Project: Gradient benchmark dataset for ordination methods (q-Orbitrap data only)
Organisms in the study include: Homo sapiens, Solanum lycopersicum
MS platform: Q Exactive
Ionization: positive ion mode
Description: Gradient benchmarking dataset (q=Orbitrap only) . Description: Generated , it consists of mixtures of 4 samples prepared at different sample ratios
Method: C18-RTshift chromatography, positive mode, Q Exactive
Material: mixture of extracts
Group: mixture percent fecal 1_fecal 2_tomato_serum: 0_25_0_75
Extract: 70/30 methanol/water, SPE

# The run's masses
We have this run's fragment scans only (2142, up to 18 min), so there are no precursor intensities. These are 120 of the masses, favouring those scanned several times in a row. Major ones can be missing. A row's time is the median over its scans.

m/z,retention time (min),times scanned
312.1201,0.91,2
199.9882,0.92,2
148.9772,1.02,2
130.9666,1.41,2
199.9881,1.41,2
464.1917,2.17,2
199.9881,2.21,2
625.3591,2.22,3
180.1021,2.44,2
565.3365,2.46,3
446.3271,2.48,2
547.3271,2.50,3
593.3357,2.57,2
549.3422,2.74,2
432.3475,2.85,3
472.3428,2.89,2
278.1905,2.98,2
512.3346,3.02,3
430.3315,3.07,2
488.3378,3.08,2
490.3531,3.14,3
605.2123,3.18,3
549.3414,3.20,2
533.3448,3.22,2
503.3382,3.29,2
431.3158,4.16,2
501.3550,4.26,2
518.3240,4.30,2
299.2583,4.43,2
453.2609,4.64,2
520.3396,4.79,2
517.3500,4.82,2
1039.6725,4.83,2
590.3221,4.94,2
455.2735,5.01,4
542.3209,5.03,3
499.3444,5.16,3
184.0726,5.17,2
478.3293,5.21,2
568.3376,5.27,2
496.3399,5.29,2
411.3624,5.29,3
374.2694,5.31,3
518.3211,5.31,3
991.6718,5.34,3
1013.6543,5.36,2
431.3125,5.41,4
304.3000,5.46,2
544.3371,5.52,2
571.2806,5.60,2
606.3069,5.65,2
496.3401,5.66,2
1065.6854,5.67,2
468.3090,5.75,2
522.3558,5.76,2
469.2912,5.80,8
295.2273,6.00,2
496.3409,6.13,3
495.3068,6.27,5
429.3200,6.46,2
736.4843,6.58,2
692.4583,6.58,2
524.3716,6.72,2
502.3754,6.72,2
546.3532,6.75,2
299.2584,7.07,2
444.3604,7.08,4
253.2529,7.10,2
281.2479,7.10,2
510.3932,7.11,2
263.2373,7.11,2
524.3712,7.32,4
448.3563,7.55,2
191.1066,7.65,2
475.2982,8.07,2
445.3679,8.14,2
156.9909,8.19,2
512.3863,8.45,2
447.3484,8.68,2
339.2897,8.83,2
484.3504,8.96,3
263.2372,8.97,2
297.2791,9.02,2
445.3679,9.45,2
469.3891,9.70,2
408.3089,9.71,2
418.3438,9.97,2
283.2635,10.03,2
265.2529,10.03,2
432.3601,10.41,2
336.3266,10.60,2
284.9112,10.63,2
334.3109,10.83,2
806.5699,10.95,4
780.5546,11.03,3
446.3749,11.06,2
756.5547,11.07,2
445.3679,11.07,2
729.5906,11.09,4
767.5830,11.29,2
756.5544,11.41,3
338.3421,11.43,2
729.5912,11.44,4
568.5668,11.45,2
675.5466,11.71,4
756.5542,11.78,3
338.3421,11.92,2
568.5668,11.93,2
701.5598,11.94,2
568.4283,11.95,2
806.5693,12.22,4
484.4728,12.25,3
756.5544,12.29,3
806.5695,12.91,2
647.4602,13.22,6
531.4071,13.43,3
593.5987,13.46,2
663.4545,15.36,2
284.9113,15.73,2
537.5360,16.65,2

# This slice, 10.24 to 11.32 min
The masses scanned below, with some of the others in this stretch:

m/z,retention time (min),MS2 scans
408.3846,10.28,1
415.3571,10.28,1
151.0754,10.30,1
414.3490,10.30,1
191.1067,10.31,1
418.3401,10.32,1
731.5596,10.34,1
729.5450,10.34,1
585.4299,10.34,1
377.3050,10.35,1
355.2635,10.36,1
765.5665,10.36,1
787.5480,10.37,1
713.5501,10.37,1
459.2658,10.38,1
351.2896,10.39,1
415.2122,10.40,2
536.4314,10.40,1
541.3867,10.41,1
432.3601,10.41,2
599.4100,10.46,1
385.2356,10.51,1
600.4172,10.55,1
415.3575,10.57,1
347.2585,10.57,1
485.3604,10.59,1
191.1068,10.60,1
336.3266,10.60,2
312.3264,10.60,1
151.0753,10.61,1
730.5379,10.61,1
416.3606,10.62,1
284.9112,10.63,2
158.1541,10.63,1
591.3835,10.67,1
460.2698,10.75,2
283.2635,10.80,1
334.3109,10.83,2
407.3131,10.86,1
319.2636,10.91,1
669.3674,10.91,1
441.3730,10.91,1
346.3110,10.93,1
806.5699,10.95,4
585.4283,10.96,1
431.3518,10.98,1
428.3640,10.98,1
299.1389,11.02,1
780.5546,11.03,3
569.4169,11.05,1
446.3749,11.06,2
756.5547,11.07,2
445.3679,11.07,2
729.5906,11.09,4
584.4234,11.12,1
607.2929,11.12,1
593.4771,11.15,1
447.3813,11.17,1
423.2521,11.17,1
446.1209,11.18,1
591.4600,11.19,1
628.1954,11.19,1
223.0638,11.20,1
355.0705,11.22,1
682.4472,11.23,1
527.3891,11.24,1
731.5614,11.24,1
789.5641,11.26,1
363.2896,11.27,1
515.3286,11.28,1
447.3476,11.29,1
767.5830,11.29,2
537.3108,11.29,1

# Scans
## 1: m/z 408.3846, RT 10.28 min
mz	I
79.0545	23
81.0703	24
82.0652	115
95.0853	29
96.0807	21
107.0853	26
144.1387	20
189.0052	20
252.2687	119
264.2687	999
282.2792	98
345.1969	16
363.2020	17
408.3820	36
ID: C26H50NO2+; most likely C26H51NO3 as [M+H-H2O]+. No structure assigned. Estimated probability 0.83. Class: Sphingolipids.
Peaks:
  82.0652 C5H8N+
  252.2687 C17H34N+ loss of C9H16O2
  264.2687 C18H34N+ loss of C8H16O2
  282.2792 C18H36NO+ loss of C8H14O
  408.3820 C26H50NO2+ precursor

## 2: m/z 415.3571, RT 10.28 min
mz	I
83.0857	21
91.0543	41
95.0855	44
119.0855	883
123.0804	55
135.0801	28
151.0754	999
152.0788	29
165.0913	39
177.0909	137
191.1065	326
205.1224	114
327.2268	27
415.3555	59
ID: The ion is C28H47O2+. Estimated probability 0.98.
Peaks:
  91.0543 C7H7+
  95.0855 C7H11+
  119.0855 C9H11+
  123.0804 C8H11O+
  151.0754 C9H11O2+
  177.0909 C11H13O2+
  191.1065 C12H15O2+
  205.1224 C13H17O2+
  415.3555 C28H47O2+ precursor
Possible structures for C28H46O2 [M+H]+ (probability):
  CC(C)=CCCC(C)CCCC(C)CCCC1(C)CCc2cc(O)c(C)c(C)c2O1 (8%)
  CC(=CCCC(C)CCCC1(C)CCc2c(C)c(O)cc(C)c2O1)CCCC(C)C (8%)
  CC(=CCC1=CC(=O)C(C)=C(C)C1=O)CCCC(C)CCCC(C)CCCC(C)C (7%)
  none of these (77%)

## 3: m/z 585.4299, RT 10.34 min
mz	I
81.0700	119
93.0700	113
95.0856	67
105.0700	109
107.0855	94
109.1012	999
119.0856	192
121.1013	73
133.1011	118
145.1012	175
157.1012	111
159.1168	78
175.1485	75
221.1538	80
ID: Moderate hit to Antheraxanthin, CC(C=CC=C(C)C=CC1=C(C)CC(O)CC1(C)C)=CC=CC=C(C)C=CC=C(C)C=CC12OC1(C)CC(O)CC2(C)C; C40H56O3 as [M+H]+. The formula is firmer than the structure. Class: Lipids and lipid-like molecules > Prenol lipids.
Peaks:
  93.0700 C7H9+
  95.0856 C7H11+
  105.0700 C8H9+
  107.0855 C8H11+
  109.1012 C8H13+
  119.0856 C9H11+
  121.1013 C9H13+
  133.1011 C10H13+
  145.1012 C11H13+
  157.1012 C12H13+
  159.1168 C12H15+
  175.1485 C13H19+
  221.1538 C14H21O2+

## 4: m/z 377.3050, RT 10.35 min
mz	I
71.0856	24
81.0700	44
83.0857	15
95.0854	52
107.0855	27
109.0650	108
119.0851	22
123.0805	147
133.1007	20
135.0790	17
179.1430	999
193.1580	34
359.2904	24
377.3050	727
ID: Best ion formula, uncertain: C24H41O3+. Estimated probability 0.84.
Peaks:
  81.0700 C6H9+
  95.0854 C7H11+
  109.0650 C7H9O+
  123.0805 C8H11O+
  179.1430 C12H19O+ loss of C12H22O2
  377.3050 C24H41O3+ precursor

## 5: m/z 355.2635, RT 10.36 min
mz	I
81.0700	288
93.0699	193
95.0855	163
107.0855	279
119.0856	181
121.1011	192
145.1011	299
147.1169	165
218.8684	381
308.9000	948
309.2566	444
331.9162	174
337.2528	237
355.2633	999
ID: C24H35O2+; most likely C24H38O4 as [M+H-2H2O]+. No structure assigned. Estimated probability 0.76.
Peaks:
  81.0700 C6H9+
  93.0699 C7H9+
  95.0855 C7H11+
  107.0855 C8H11+
  119.0856 C9H11+
  121.1011 C9H13+
  145.1011 C11H13+
  147.1169 C11H15+
  309.2566 C23H33+ loss of CH2O2
  337.2528 C24H33O+ loss of H2O
  355.2633 C24H35O2+ precursor

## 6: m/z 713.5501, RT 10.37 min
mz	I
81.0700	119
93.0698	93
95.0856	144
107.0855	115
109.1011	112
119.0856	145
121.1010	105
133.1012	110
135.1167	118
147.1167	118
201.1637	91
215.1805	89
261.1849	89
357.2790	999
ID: The ion at 357.2790 would be the monomer if this is a proton-bound dimer. Tentative formulas, best first: C48H73O4+, score 0.57. The first would be C48H72O4 as [M+H]+. Under C48H73O4+: peaks explained: 357.2790 C24H37O2+, 261.1849 C17H25O2+, 201.1637 C15H21+, 147.1167 C11H15+, 135.1167 C10H15+, 133.1012 C10H13+, 121.1010 C9H13+, 119.0856 C9H11+, 109.1011 C8H13+, 107.0855 C8H11+, 95.0856 C7H11+, 93.0698 C7H9+, 81.0700 C6H9+.

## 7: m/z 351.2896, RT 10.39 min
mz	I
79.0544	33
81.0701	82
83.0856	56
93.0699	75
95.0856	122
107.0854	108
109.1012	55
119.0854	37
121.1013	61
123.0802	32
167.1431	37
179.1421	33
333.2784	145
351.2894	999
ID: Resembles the [M+H]+ spectrum of FA 20:2 (m/z 309.2788); the precursor differs by +C2H2O. Ion C22H39O3+, neutral C22H38O3. The formula is firmer than the structure.
Peaks:
  79.0544 C6H7+
  81.0701 C6H9+
  83.0856 C6H11+
  93.0699 C7H9+
  95.0856 C7H11+
  107.0854 C8H11+
  109.1012 C8H13+
  119.0854 C9H11+
  121.1013 C9H13+
  123.0802 C8H11O+
  179.1421 C12H19O+ loss of C10H20O2
  333.2784 C22H37O2+ loss of H2O
  351.2894 C22H39O3+ precursor

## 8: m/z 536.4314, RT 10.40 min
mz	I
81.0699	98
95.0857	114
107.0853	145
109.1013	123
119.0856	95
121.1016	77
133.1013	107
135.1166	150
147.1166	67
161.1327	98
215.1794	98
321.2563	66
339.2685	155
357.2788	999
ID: Small ions: 161.1327 C12H17+, 147.1166 C11H15+, 135.1166 C10H15+, 133.1013 C10H13+, 121.1016 C9H13+, 119.0856 C9H11+, 109.1013 C8H13+, 107.0853 C8H11+, 95.0857 C7H11+, 81.0699 C6H9+.

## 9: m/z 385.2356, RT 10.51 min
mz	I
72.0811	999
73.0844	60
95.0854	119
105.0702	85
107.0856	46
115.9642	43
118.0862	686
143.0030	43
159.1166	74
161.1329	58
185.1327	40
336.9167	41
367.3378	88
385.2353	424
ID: Best ion formula, uncertain: C22H34NaO4+. This spectrum alone may not be enough to confirm it. Some main peaks are unassigned, so the spectrum may be mixed.

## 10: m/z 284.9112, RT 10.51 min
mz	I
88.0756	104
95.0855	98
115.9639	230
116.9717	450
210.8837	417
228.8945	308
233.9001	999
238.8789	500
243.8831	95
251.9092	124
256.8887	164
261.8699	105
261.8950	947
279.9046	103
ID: Reads as inorganic or metal-containing ion. Estimated probability 0.80.

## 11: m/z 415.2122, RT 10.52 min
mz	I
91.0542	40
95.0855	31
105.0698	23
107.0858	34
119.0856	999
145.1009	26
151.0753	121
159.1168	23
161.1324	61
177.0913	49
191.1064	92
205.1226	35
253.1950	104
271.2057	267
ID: Best ion formula, uncertain: C24H31O6+. Estimated probability 0.79.
Peaks:
  119.0856 C9H11+
  151.0753 C9H11O2+
  161.1324 C12H17+
  177.0913 C11H13O2+
  191.1064 C12H15O2+
  253.1950 C19H25+ loss of C5H6O6
  271.2057 C19H27O+ loss of C5H4O5

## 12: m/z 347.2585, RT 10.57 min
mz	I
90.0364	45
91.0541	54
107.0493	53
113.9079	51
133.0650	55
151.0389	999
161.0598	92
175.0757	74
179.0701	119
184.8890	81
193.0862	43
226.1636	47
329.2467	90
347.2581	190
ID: The ion is C22H35O3+. Estimated probability 1.00. Class: Benzene and substituted derivatives.
Peaks:
  91.0541 C7H7+
  107.0493 C7H7O+
  133.0650 C9H9O+
  151.0389 C8H7O3+ loss of C14H28
  161.0598 C10H9O2+ loss of C12H26O
  175.0757 C11H11O2+ loss of C11H24O
  179.0701 C10H11O3+ loss of C12H24
  193.0862 C11H13O3+ loss of C11H22
  329.2467 C22H33O2+ loss of H2O
  347.2581 C22H35O3+ precursor

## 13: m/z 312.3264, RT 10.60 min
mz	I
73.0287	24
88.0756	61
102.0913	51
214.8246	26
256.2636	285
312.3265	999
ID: C20H42NO+; most likely C20H41NO as [M+H]+. No structure assigned. Estimated probability 0.92. Class: Fatty Acyls.
Peaks:
  88.0756 C4H10NO+
  102.0913 C5H12NO+
  256.2636 C16H34NO+ loss of C4H8
  312.3265 C20H42NO+ precursor
Possible structures for C20H41NO [M+H]+ (probability):
  N-butylhexadecanamide, CCCCCCCCCCCCCCCC(=O)NCCCC (44%)
  Palmitamide, N-isobutyl-, CCCCCCCCCCCCCCCC(=O)NCC(C)C (3%)
  none of these (53%)

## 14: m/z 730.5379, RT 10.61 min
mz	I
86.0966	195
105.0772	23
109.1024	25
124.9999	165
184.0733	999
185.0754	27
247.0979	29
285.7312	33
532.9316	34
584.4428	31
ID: PC 32:2, C40H76NO8P, [M+H]+; phosphatidylcholine by its class-specific fragments. Only the total of carbons and double bonds is known.
Peaks:
  86.0966 C5H12N+
  124.9999 C2H6O4P+
  184.0733 C5H15NO4P+

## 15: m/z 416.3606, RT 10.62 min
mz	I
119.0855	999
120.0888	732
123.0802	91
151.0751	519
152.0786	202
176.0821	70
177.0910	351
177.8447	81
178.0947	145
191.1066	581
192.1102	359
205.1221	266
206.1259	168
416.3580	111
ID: The ion is C28H47O2+. What was isolated is the M+1 isotope of that ion. Estimated probability 0.96.

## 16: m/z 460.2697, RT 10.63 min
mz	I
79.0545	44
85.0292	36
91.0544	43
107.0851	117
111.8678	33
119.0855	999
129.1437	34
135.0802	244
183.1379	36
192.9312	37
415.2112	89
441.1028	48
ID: Tentative formulas, best first: C26H38NO6+, score 0.79. Under C26H38NO6+: fragment formulas: 415.2112 C24H31O6+, 135.0802 C9H11O+, 119.0855 C9H11+, 107.0851 C8H11+, 91.0544 C7H7+, 79.0545 C6H7+. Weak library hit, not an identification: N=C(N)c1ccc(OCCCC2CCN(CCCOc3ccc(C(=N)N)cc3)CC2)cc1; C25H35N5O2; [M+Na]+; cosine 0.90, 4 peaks.

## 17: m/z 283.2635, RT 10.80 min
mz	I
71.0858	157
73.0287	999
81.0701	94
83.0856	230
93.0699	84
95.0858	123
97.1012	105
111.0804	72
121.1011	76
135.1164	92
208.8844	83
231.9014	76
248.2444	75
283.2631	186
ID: Probably FA 18:1, C18H34O2, as [M+H]+. Estimated probability 0.73.
Peaks:
  71.0858 C5H11+
  73.0287 C3H5O2+
  81.0701 C6H9+
  83.0856 C6H11+
  93.0699 C7H9+
  95.0858 C7H11+ loss of C11H24O2
  97.1012 C7H13+ loss of C11H22O2
  111.0804 C7H11O+ loss of C11H24O
  121.1011 C9H13+
  135.1164 C10H15+
  283.2631 C18H35O2+ precursor

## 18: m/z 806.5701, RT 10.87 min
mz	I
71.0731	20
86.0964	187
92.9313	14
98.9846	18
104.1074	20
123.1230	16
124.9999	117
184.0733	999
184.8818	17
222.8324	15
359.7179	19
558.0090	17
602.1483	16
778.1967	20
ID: Lipid: PC 38:6 (C46H80NO8P, [M+H]+). Sum composition; the individual chains are not resolved.
Peaks:
  86.0964 C5H12N+
  124.9999 C2H6O4P+
  184.0733 C5H15NO4P+

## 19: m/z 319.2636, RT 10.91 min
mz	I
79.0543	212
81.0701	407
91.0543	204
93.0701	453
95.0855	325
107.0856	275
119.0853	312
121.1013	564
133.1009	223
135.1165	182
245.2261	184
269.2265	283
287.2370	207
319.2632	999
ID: Tentatively the lipid FA 20:3;O methyl ester (C21H36O3, [M+H-H2O]+). Estimated probability 0.72.
Peaks:
  79.0543 C6H7+
  81.0701 C6H9+
  91.0543 C7H7+
  93.0701 C7H9+
  95.0855 C7H11+
  107.0856 C8H11+
  119.0853 C9H11+
  121.1013 C9H13+ loss of C12H22O2
  133.1009 C10H13+ loss of C11H22O2
  135.1165 C10H15+ loss of C11H20O2
  245.2261 C18H29+ loss of C3H6O2
  269.2265 C20H29+
  287.2370 C20H31O+ loss of CH4O
  319.2632 C21H35O2+ precursor

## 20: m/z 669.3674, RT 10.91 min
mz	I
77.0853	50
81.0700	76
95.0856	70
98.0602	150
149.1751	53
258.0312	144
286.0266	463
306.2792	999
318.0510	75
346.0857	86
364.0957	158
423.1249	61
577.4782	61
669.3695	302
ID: Small ions: 98.0602 C5H8NO+, 95.0856 C7H11+, 81.0700 C6H9+.

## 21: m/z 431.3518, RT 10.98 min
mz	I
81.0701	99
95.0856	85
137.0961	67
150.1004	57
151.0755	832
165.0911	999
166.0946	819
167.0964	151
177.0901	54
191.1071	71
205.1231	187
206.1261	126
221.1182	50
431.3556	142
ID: Best ion formula, uncertain: C28H47O3+. Estimated probability 0.79.
Peaks:
  81.0701 C6H9+
  95.0856 C7H11+
  137.0961 C9H13O+
  151.0755 C9H11O2+
  165.0911 C10H13O2+
  191.1071 C12H15O2+
  205.1231 C13H17O2+
  221.1182 C13H17O3+
  431.3556 C28H47O3+ precursor

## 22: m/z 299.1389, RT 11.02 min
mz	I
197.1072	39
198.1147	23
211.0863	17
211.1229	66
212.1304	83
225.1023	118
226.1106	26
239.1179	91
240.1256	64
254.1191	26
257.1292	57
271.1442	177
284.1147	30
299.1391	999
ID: C17H19N2O3+; most likely C17H18N2O3 as [M+H]+. No structure assigned. Estimated probability 0.80.
Peaks:
  197.1072 C13H13N2+ loss of C4H6O3
  198.1147 C13H14N2+•
  211.0863 C13H11N2O+ loss of C4H8O2
  211.1229 C14H15N2+ loss of C3H4O3
  212.1304 C14H16N2+•
  225.1023 C14H13N2O+ loss of C3H6O2
  226.1106 C14H14N2O+•
  239.1179 C15H15N2O+ loss of C2H4O2
  240.1256 C15H16N2O+•
  257.1292 C15H17N2O2+ loss of C2H2O
  271.1442 C16H19N2O2+ loss of CO
  284.1147 C16H16N2O3+•
  299.1391 C17H19N2O3+ precursor

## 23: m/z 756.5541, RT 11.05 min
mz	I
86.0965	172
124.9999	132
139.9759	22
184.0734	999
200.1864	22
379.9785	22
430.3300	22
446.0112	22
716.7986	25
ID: PC 34:3, C42H78NO8P, [M+H]+; phosphatidylcholine by its class-specific fragments. Sum composition; the individual chains are not resolved.
Peaks:
  86.0965 C5H12N+
  124.9999 C2H6O4P+
  184.0734 C5H15NO4P+

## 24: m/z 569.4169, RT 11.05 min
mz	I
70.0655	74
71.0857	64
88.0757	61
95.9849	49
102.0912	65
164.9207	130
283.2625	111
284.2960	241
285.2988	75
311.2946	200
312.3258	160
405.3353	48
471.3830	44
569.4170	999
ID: Small ions: 102.0912 C5H12NO+, 88.0757 C4H10NO+, 71.0857 C5H11+, 70.0655 C4H8N+. Possible markers: 70.0655 (proline immonium). Tentative formulas, best first: C31H57N2O7+, score 0.48.

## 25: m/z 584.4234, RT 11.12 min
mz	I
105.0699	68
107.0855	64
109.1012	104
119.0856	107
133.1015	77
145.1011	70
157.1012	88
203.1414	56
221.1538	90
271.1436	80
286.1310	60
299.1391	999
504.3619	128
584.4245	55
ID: Small ions: 157.1012 C12H13+, 145.1011 C11H13+, 133.1015 C10H13+, 119.0856 C9H11+, 109.1012 C8H13+, 107.0855 C8H11+, 105.0699 C8H9+.

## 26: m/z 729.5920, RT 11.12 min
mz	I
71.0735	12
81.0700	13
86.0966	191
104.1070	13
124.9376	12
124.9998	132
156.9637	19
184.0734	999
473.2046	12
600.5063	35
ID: sphingomyelin; SM 36:2;O2; C41H81N2O6P; [M+H]+.
Peaks:
  86.0966 C5H12N+
  124.9998 C2H6O4P+
  184.0734 C5H15NO4P+

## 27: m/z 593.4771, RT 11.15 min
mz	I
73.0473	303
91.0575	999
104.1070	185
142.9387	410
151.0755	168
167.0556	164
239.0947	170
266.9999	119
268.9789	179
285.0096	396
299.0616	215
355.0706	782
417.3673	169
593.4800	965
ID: Reads as siloxane background ion. Estimated probability 0.95.

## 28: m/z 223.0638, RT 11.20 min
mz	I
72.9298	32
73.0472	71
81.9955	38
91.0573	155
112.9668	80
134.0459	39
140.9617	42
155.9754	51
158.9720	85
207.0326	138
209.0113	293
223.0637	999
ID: Reads as metal adduct ion. A better scan would help confirm this. Estimated probability 0.82.

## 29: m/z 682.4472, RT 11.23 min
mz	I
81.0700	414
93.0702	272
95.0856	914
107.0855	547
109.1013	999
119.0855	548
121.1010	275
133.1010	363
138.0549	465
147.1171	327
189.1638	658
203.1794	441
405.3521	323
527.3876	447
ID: [M+H]+ of C44H59NO5; a weak lead is 7-Epizucchini factor A, CC1(COC(=O)c2ccccc2)CCC2(C)CCC3(C)C4=C(CCC3(C)C2C1)C1(C)CCC(OC(=O)c2ccc(N)cc2)C(C)(C)C1CC4O or something close to it. Estimated probability 0.50.
Peaks:
  81.0700 C6H9+
  93.0702 C7H9+
  95.0856 C7H11+
  107.0855 C8H11+
  109.1013 C8H13+
  119.0855 C9H11+
  121.1010 C9H13+
  133.1010 C10H13+
  138.0549 C7H8NO2+
  147.1171 C11H15+
  189.1638 C14H21+
  203.1794 C15H23+
  405.3521 C30H45+
  527.3876 C37H51O2+ loss of C7H9NO3
Possible structures for C44H59NO5 [M+H]+ (probability):
  7-Epizucchini factor A, CC1(COC(=O)c2ccccc2)CCC2(C)CCC3(C)C4=C(CCC3(C)C2C1)C1(C)CCC(OC(=O)c2ccc(N)cc2)C(C)(C)C1CC4O (35%)
  none of these (65%)

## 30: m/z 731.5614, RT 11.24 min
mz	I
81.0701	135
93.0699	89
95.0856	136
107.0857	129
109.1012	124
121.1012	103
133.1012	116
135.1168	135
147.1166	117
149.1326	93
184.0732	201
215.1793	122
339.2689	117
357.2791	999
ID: Tentative formulas, best first: C48H75O5+, score 0.58; C41H80O8P+, score 0.14. The first would be C48H74O5 as [M+H]+. Under C48H75O5+: peaks explained: 357.2791 C24H37O2+, 339.2689 C24H35O+, 215.1793 C16H23+, 149.1326 C11H17+, 147.1166 C11H15+, 135.1168 C10H15+, 133.1012 C10H13+, 121.1012 C9H13+, 109.1012 C8H13+, 107.0857 C8H11+, 95.0856 C7H11+, 93.0699 C7H9+, 81.0701 C6H9+.

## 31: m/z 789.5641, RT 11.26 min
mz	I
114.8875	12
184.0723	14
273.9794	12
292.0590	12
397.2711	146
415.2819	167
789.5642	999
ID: [M+Na]+ of C48H78O7; probably CC(CCC(=O)O)C1CCC2C3C(O)CC4CC(OC(=O)CCC(C)C5CCC6C7CCC8CC(O)CCC8(C)C7CC(O)C56C)CCC4(C)C3CCC12C or a near isomer. Estimated probability 0.72. Class: Steroids and steroid derivatives.
Peaks:
  397.2711 C24H38NaO3+
  415.2819 C24H40NaO4+
  789.5642 C48H78NaO7+ precursor
Possible structures for C48H78O7 [M+Na]+ (probability):
  CC(CCC(=O)O)C1CCC2C3C(O)CC4CC(OC(=O)CCC(C)C5CCC6C7CCC8CC(O)CCC8(C)C7CC(O)C56C)CCC4(C)C3CCC12C (16%)
  CC(CCC(=O)OC1CCC2(C)C(CCC3C2CC(O)C2(C)C(C(C)CCC(=O)O)CCC32)C1)C1CCC2C3CCC4CC(O)CCC4(C)C3CC(O)C12C (4%)
  none of these (80%)

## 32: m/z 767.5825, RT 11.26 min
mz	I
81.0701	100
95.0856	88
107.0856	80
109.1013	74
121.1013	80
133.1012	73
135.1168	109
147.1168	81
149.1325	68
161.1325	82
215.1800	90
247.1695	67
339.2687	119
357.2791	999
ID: Comes out with scan 31, and the two masses fit one molecule, C48H78O7, as [M+Na]+ there and [M+H]+ here. Without that clue: [M+H]+ of C48H78O7; a weak lead is CC(CCC(=O)OC1CCC2(C)C(CCC3C2CC(O)C2(C)C(C(C)CCC(=O)O)CCC32)C1)C1CCC2C3CCC4CC(O)CCC4(C)C3CC(O)C12C or something close to it. Estimated probability 0.51. Class: Steroids and steroid derivatives.
Peaks:
  81.0701 C6H9+
  95.0856 C7H11+
  107.0856 C8H11+
  109.1013 C8H13+
  121.1013 C9H13+
  133.1012 C10H13+
  135.1168 C10H15+
  147.1168 C11H15+
  149.1325 C11H17+
  161.1325 C12H17+
  215.1800 C16H23+
  247.1695 C16H23O2+
  339.2687 C24H35O+
  357.2791 C24H37O2+

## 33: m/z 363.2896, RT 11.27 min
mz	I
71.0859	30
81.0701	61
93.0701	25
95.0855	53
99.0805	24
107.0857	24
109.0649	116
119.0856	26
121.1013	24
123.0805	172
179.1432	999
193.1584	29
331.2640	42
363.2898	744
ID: The ion is C23H39O3+. Estimated probability 0.96. Class: Fatty Acyls.
Peaks:
  81.0701 C6H9+
  95.0855 C7H11+
  109.0649 C7H9O+
  123.0805 C8H11O+
  179.1432 C12H19O+ loss of C11H20O2
  331.2640 C22H35O2+ loss of CH4O
  363.2898 C23H39O3+ precursor

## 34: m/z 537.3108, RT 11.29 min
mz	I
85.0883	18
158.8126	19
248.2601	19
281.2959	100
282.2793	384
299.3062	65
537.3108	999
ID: Best ion formula, uncertain: C31H47NaO4P+. This ion alone may not settle the call.

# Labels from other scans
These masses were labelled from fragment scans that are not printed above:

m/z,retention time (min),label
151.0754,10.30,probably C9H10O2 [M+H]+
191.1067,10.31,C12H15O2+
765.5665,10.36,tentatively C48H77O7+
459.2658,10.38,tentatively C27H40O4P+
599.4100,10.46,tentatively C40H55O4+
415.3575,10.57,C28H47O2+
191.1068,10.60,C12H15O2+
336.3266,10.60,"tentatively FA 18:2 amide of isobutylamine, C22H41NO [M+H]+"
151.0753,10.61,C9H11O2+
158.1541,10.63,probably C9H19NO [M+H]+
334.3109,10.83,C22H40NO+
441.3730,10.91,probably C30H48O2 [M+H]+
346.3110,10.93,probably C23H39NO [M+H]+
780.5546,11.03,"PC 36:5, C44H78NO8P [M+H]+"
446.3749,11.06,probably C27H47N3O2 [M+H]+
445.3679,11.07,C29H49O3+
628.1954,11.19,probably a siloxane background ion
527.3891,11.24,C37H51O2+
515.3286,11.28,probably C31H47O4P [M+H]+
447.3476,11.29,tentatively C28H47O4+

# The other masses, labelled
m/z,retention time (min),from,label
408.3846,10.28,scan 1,probably C26H51NO3 [M+H-H2O]+
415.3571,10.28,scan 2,C28H47O2+
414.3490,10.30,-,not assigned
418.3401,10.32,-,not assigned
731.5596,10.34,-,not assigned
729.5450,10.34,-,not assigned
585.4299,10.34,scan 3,"tentatively Antheraxanthin or an isomer, C40H56O3 [M+H]+"
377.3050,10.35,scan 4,tentatively C24H41O3+
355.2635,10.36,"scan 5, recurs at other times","probably C24H38O4 [M+H-2H2O]+ (perhaps background, or a peak's tail)"
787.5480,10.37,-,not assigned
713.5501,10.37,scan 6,not assigned
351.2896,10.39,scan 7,probably C22H38O3 [M+H]+
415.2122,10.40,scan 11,tentatively C24H31O6+
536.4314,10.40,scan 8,not assigned
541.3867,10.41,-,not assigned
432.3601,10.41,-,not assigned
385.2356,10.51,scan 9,tentatively C22H34NaO4+ (the spectrum may be mixed)
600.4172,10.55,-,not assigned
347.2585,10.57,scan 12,C22H35O3+
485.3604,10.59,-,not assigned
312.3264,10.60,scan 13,probably C20H41NO [M+H]+
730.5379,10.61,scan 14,"PC 32:2, C40H76NO8P [M+H]+"
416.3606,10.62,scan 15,perhaps an isotope peak of C28H47O2+
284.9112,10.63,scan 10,probably an inorganic or metal-containing ion
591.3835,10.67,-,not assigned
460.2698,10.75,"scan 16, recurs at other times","not assigned (perhaps background, or a peak's tail)"
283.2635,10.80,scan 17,"likely FA 18:1, C18H34O2 [M+H]+"
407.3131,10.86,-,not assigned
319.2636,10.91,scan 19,"tentatively FA 20:3;O methyl ester, C21H36O3 [M+H-H2O]+"
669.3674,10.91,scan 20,not assigned
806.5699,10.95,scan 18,"PC 38:6, C46H80NO8P [M+H]+"
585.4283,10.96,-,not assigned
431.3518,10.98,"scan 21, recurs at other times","tentatively C28H47O3+ (perhaps background, or a peak's tail)"
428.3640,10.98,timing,probably [M+H-H2O]+ of the molecule that gives 446.3749 (C27H47N3O2)
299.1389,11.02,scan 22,probably C17H18N2O3 [M+H]+
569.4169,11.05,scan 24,not assigned
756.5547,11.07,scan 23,"PC 34:3, C42H78NO8P [M+H]+"
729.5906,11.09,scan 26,"SM 36:2;O2, C41H81N2O6P [M+H]+"
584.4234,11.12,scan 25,not assigned
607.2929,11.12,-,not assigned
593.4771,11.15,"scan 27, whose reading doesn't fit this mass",not assigned
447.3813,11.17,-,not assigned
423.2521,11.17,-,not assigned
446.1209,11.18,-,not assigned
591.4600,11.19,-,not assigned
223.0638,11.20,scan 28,probably a metal adduct ion
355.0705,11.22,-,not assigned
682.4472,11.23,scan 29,"tentatively 7-Epizucchini factor A or an isomer, C44H59NO5 [M+H]+"
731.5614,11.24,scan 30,not assigned
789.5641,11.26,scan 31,"likely CC(CCC(=O)O)C1CCC2C3C(O)CC4CC(OC(=O)CCC(C)C5CCC6C7CCC8CC(O)CCC8(C)C7CC(O)C56C)CCC4(C)C3CCC12C or an isomer, C48H78O7 [M+Na]+"
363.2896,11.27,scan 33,C23H39O3+
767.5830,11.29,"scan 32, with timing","tentatively CC(CCC(=O)OC1CCC2(C)C(CCC3C2CC(O)C2(C)C(C(C)CCC(=O)O)CCC32)C1)C1CCC2C3CCC4CC(O)CCC4(C)C3CC(O)C12C or an isomer, C48H78O7 [M+H]+, though it may just be [M+H]+ of the molecule that gives 789.5641 (C48H78O7)"
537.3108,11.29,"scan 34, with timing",probably [M+Na]+ of the molecule that gives 515.3286 (C31H47O4P)

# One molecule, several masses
- At 11.06 min, 2 masses probably come from one molecule, C27H47N3O2: 446.3749 [M+H]+ and 428.3640 [M+H-H2O]+.
- At 11.28 min, 2 masses probably come from one molecule, C31H47O4P: 515.3286 [M+H]+ and 537.3108 [M+Na]+.